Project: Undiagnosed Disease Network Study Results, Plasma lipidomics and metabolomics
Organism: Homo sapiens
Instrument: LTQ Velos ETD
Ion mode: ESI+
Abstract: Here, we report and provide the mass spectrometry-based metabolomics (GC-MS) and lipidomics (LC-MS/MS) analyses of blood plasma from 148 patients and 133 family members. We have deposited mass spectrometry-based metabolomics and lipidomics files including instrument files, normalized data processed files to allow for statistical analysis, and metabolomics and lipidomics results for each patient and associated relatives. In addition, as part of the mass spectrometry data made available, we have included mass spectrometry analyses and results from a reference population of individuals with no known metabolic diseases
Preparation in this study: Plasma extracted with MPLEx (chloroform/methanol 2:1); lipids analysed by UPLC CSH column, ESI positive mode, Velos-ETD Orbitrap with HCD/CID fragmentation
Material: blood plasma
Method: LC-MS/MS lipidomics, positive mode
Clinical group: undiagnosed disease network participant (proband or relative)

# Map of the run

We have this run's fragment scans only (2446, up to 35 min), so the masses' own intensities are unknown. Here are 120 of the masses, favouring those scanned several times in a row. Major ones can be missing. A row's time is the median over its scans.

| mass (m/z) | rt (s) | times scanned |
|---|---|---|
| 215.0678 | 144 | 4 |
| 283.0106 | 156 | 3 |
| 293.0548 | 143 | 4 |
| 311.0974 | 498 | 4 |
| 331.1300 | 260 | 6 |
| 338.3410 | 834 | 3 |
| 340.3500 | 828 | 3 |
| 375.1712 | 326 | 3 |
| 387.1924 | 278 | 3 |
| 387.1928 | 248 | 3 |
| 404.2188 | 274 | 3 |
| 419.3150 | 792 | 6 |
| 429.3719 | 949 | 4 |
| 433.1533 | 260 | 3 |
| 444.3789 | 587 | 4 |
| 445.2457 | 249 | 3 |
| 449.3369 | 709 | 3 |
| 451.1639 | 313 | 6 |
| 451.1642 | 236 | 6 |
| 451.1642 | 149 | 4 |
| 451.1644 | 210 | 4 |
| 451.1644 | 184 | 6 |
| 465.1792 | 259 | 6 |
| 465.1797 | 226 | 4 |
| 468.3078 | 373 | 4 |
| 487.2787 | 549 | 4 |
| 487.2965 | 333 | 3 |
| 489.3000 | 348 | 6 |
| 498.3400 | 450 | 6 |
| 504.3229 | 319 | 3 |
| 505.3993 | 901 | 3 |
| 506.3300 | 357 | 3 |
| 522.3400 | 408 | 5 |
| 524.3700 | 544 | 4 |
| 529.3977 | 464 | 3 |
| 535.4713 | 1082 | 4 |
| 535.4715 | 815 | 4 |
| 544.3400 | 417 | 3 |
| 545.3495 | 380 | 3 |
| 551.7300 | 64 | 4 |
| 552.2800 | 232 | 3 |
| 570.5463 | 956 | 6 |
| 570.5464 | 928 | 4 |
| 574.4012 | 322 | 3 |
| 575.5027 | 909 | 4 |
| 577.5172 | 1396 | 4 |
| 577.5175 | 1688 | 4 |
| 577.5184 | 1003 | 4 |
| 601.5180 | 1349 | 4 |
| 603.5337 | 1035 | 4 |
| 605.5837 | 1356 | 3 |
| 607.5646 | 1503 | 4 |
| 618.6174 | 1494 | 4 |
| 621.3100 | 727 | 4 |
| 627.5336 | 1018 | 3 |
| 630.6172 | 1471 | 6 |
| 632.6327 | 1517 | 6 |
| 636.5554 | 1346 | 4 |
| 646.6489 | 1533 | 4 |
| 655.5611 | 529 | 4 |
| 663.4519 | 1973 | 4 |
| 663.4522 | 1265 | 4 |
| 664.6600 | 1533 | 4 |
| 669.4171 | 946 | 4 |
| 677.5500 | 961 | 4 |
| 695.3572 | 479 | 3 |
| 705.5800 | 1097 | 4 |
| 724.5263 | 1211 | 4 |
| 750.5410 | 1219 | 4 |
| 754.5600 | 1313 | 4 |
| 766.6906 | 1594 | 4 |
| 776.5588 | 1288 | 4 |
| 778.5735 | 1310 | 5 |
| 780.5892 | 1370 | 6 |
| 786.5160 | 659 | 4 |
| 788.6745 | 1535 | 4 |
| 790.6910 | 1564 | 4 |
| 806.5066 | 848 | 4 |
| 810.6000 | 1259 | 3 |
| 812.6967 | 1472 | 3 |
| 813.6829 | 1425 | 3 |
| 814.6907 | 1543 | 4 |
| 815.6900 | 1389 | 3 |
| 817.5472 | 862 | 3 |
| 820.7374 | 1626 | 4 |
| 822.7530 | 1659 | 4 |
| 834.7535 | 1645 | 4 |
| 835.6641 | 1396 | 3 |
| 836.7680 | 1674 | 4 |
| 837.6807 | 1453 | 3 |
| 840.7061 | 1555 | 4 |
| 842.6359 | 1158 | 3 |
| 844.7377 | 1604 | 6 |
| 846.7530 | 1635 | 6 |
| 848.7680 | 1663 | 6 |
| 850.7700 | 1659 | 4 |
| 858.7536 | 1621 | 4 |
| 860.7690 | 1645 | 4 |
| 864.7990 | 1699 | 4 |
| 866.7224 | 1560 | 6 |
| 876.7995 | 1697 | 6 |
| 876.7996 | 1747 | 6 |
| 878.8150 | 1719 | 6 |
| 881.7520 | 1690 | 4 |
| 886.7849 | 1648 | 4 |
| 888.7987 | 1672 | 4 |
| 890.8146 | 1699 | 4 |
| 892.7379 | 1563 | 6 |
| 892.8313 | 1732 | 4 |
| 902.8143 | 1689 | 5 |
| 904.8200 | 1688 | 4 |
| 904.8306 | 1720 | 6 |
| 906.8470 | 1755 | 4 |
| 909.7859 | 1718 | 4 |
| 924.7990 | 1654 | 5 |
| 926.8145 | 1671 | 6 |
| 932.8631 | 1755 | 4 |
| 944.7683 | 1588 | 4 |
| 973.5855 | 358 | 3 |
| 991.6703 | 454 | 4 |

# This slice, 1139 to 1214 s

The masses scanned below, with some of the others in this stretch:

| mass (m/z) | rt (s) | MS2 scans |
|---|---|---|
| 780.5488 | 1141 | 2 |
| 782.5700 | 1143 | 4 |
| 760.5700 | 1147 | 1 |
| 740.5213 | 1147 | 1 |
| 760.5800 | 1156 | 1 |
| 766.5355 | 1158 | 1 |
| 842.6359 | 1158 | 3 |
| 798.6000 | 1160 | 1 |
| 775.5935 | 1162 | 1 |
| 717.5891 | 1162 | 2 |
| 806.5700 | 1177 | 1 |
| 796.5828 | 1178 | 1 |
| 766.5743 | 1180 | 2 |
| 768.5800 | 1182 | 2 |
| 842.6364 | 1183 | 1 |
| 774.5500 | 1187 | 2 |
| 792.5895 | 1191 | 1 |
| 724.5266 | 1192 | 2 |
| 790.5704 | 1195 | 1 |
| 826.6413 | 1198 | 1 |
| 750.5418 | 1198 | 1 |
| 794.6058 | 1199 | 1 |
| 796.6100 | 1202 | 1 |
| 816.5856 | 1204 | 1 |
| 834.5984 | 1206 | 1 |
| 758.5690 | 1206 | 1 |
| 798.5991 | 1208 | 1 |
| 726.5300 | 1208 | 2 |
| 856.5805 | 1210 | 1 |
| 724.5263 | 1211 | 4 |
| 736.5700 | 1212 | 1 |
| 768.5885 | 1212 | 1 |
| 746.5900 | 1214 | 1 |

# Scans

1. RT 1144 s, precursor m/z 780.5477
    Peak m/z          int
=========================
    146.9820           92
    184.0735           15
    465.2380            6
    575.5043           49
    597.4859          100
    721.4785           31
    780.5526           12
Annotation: C42H80NNaO8P+; most likely C42H80NO8P as [M+Na]+. No structure assigned. Estimated probability 0.96. Class: Glycerophospholipids.
Annotated peaks:
146.9820: C2H5NaO4P+
465.2380: C23H39NaO6P+
575.5043: C37H67O4+
721.4785: C39H71NaO8P+ loss of C3H9N
780.5526: C42H80NNaO8P+ (precursor)

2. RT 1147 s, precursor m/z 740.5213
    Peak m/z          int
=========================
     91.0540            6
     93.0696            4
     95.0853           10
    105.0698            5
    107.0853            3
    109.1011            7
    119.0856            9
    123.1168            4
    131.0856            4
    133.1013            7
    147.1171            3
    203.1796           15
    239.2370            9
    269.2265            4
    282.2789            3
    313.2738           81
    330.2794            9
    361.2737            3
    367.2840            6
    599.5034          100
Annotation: phosphatidylethanolamine; PE 36:4; C41H74NO8P; [M+H]+.
Annotated peaks:
91.0540: C7H7+
95.0853: C7H11+
105.0698: C8H9+
109.1011: C8H13+
119.0856: C9H11+
133.1013: C10H13+
203.1796: C15H23+
239.2370: C16H31O+
313.2738: C19H37O3+
330.2794: C22H36NO+
367.2840: C22H39O4+
599.5034: C39H67O4+

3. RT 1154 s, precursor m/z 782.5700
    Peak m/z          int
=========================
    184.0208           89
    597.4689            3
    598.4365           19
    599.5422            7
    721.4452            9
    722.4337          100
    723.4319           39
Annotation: Best ion formula, uncertain: C44H81NO8P+. This scan alone may not settle the call. Much of the strong signal is not assigned to this ion.

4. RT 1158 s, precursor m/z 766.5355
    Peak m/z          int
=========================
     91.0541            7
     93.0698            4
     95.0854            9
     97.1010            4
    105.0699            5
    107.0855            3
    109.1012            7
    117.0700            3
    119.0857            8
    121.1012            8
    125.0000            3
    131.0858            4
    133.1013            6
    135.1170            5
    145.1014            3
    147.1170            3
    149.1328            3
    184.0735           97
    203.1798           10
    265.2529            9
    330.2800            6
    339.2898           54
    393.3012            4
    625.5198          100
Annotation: Composition C43H77NO8P+; not identified further. Estimated probability 1.00. Class: Glycerophospholipids.
Annotated peaks:
91.0541: C7H7+
93.0698: C7H9+
95.0854: C7H11+
105.0699: C8H9+
109.1012: C8H13+
119.0857: C9H11+
121.1012: C9H13+
131.0858: C10H11+
133.1013: C10H13+
135.1170: C10H15+
184.0735: C5H15NO4P+
203.1798: C15H23+
265.2529: C18H33O+
330.2800: C22H36NO+
339.2898: C21H39O3+
393.3012: C24H41O4+
625.5198: C41H69O4+

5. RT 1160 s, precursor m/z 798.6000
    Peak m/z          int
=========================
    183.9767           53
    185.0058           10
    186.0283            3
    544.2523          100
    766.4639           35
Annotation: Best ion formula, uncertain: C45H85NO8P+. This scan alone may not settle the call. Much of the strong signal is not assigned to this ion.

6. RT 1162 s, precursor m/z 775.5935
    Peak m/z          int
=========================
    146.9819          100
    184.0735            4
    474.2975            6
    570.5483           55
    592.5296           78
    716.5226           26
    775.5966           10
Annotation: Best ion formula, uncertain: C42H84N2O8P+. This scan alone may not settle the call. Estimated probability 0.79.
Annotated peaks:
474.2975: C24H45NO6P+
592.5296: C37H70NO4+
716.5226: C39H75NO8P+ loss of C3H9N
775.5966: C42H84N2O8P+ (precursor)

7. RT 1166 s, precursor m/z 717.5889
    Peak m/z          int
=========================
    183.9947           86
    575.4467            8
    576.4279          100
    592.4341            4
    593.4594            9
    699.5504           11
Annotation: Probably PE-Cer 38:1;O2, C40H81N2O6P, as [M+H]+. This scan alone may not settle the call. Estimated probability 0.75.

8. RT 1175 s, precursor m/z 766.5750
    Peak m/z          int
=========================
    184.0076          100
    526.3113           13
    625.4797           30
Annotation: Best ion formula, uncertain: C44H81NO7P+. Estimated probability 0.85. Class: Glycerophospholipids. This scan alone may not settle the call.

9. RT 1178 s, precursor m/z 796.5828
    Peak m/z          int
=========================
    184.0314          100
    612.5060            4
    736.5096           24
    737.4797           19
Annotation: Best ion formula, uncertain: C45H83NO8P+.

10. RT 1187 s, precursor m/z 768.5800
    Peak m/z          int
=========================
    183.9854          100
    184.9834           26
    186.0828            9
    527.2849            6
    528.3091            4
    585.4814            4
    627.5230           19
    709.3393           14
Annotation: Best ion formula, uncertain: C44H81NO7P+. What was isolated is the M+2 isotope of that ion.

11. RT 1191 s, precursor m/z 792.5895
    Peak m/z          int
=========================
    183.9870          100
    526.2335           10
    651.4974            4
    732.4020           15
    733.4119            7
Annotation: Best ion formula, uncertain: C46H83NO7P+. This scan alone may not settle the call.

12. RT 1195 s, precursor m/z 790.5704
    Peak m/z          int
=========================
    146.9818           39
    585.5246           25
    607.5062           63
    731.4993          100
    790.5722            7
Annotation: C44H82NNaO7P+; most likely C44H82NO7P as [M+Na]+. No structure assigned. Estimated probability 0.77. Class: Glycerophospholipids.
Annotated peaks:
146.9818: C2H5NaO4P+
585.5246: C39H69O3+
731.4993: C41H73NaO7P+ loss of C3H9N
790.5722: C44H82NNaO7P+ (precursor)

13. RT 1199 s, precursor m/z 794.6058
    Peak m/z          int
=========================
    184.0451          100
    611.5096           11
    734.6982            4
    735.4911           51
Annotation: Best ion formula, uncertain: C46H85NO7P+. This scan alone may not settle the call.

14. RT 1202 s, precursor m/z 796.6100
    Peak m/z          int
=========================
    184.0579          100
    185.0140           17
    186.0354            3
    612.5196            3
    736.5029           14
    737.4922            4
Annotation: Best ion formula, uncertain: C46H85NO7P+. What was isolated is the M+2 isotope of that ion.

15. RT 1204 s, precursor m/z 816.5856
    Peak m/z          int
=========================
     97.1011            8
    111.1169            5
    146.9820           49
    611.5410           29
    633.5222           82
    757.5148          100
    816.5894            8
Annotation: C46H84NNaO7P+; most likely C46H84NO7P as [M+Na]+. No structure assigned. Estimated probability 0.95. Class: Glycerophospholipids.
Annotated peaks:
97.1011: C7H13+
111.1169: C8H15+
146.9820: C2H5NaO4P+
611.5410: C41H71O3+
757.5148: C43H75NaO7P+ loss of C3H9N
816.5894: C46H84NNaO7P+ (precursor)

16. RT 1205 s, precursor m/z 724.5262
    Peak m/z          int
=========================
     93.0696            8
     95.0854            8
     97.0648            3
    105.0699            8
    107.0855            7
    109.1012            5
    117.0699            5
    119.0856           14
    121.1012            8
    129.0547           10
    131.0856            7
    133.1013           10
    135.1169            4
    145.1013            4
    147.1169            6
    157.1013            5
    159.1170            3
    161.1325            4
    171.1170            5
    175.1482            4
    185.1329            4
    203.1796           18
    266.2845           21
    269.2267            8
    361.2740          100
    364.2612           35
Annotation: Composition C41H75NO7P+; not identified further. Estimated probability 1.00.
Annotated peaks:
93.0696: C7H9+
95.0854: C7H11+
105.0699: C8H9+
107.0855: C8H11+
109.1012: C8H13+
117.0699: C9H9+
119.0856: C9H11+
121.1012: C9H13+
129.0547: C6H9O3+
131.0856: C10H11+
133.1013: C10H13+
135.1169: C10H15+
145.1013: C11H13+
147.1169: C11H15+
157.1013: C12H13+
171.1170: C13H15+
175.1482: C13H19+
203.1796: C15H23+
266.2845: C18H36N+
269.2267: C20H29+
361.2740: C23H37O3+
364.2612: C18H39NO4P+

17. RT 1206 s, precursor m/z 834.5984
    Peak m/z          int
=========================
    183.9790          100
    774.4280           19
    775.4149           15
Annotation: C48H85NO8P+; most likely C48H84NO8P as [M+H]+. No structure assigned. This scan alone may not settle the call. Estimated probability 0.74.

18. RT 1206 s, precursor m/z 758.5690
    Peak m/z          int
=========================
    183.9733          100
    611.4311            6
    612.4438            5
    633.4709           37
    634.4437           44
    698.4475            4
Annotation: Best ion formula, uncertain: C42H81NO8P+. This scan alone may not settle the call. Much of the strong signal is not assigned to this ion.

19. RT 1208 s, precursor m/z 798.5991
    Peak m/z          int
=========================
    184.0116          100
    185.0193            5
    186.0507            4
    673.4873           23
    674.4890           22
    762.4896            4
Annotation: Best ion formula, uncertain: C45H85NO8P+. This scan alone may not settle the call.

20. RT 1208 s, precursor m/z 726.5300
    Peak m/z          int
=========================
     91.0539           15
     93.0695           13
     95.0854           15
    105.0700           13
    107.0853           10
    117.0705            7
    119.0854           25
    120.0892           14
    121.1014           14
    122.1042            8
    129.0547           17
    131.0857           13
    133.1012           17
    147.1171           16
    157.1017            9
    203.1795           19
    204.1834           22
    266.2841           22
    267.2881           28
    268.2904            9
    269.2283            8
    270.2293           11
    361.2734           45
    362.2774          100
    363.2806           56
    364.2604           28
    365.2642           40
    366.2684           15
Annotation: By mass alone: 157.1017 C12H13+, 147.1171 C11H15+, 133.1012 C10H13+, 131.0857 C10H11+, 129.0547 C6H9O3+, 121.1014 C9H13+, 119.0854 C9H11+, 107.0853 C8H11+, 105.0700 C8H9+, 95.0854 C7H11+, 93.0695 C7H9+, 91.0539 C7H7+. No formula scored well. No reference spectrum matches.

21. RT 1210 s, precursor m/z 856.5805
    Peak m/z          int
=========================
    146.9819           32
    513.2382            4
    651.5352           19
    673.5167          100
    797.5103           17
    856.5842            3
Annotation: Appears at about the same time as scan 17, and together they fit one molecule, C48H84NO8P, as [M+H]+ there and [M+Na]+ here. A weak lead: PC 40:6, C48H84NO8P, [M+Na]+. Estimated probability 0.61.
Annotated peaks:
146.9819: C2H5NaO4P+
513.2382: C27H39NaO6P+
651.5352: C43H71O4+
797.5103: C45H75NaO8P+ loss of C3H9N
856.5842: C48H84NNaO8P+ (precursor)

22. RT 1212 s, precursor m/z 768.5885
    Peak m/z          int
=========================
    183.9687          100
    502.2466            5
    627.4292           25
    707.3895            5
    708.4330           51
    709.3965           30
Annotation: Best ion formula, uncertain: C44H83NO7P+. Much of the strong signal is not assigned to this ion.

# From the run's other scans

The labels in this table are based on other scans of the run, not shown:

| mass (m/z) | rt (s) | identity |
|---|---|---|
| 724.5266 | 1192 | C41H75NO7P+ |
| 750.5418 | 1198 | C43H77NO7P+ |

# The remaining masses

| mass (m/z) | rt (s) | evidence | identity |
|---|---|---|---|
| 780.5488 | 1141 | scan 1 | probably C42H80NO8P [M+Na]+ |
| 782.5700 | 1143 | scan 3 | tentatively C44H81NO8P+ (the spectrum may be mixed) |
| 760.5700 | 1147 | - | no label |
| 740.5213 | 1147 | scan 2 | PE 36:4, C41H74NO8P [M+H]+ |
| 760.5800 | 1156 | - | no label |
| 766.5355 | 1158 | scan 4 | C43H77NO8P+ |
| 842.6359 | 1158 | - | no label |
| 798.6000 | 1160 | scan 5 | tentatively C45H85NO8P+ (the spectrum may be mixed) |
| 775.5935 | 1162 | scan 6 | tentatively C42H84N2O8P+ |
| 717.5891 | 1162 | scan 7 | likely PE-Cer 38:1;O2, C40H81N2O6P [M+H]+ |
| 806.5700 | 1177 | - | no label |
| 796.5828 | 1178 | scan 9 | tentatively C45H83NO8P+ |
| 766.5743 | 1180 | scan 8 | tentatively C44H81NO7P+ |
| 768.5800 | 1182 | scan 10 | perhaps an isotope peak of C44H81NO7P+ |
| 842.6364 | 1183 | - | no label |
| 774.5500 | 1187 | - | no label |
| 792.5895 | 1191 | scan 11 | tentatively C46H83NO7P+ |
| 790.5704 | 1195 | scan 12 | probably C44H82NO7P [M+Na]+ |
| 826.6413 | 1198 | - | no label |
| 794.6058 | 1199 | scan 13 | tentatively C46H85NO7P+ |
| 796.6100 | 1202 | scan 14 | perhaps an isotope peak of C46H85NO7P+ |
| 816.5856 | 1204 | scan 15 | probably C46H84NO7P [M+Na]+ |
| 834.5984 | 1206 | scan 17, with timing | probably [M+H]+ of the molecule that gives 856.5805 (tentatively PC 40:6) |
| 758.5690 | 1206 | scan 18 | tentatively C42H81NO8P+ (the spectrum may be mixed) |
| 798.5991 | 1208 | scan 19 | tentatively C45H85NO8P+ |
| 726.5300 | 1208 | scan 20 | no label |
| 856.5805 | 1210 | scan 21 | tentatively PC 40:6, C48H84NO8P [M+Na]+ |
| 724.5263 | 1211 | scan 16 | C41H75NO7P+ |
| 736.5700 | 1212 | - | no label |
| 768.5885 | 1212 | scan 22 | tentatively C44H83NO7P+ (the spectrum may be mixed) |
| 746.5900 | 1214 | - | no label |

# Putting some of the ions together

- At 1210 s, 2 masses probably come from one molecule, tentatively PC 40:6 (C48H84NO8P): 856.5805 [M+Na]+ and 834.5984 [M+H]+.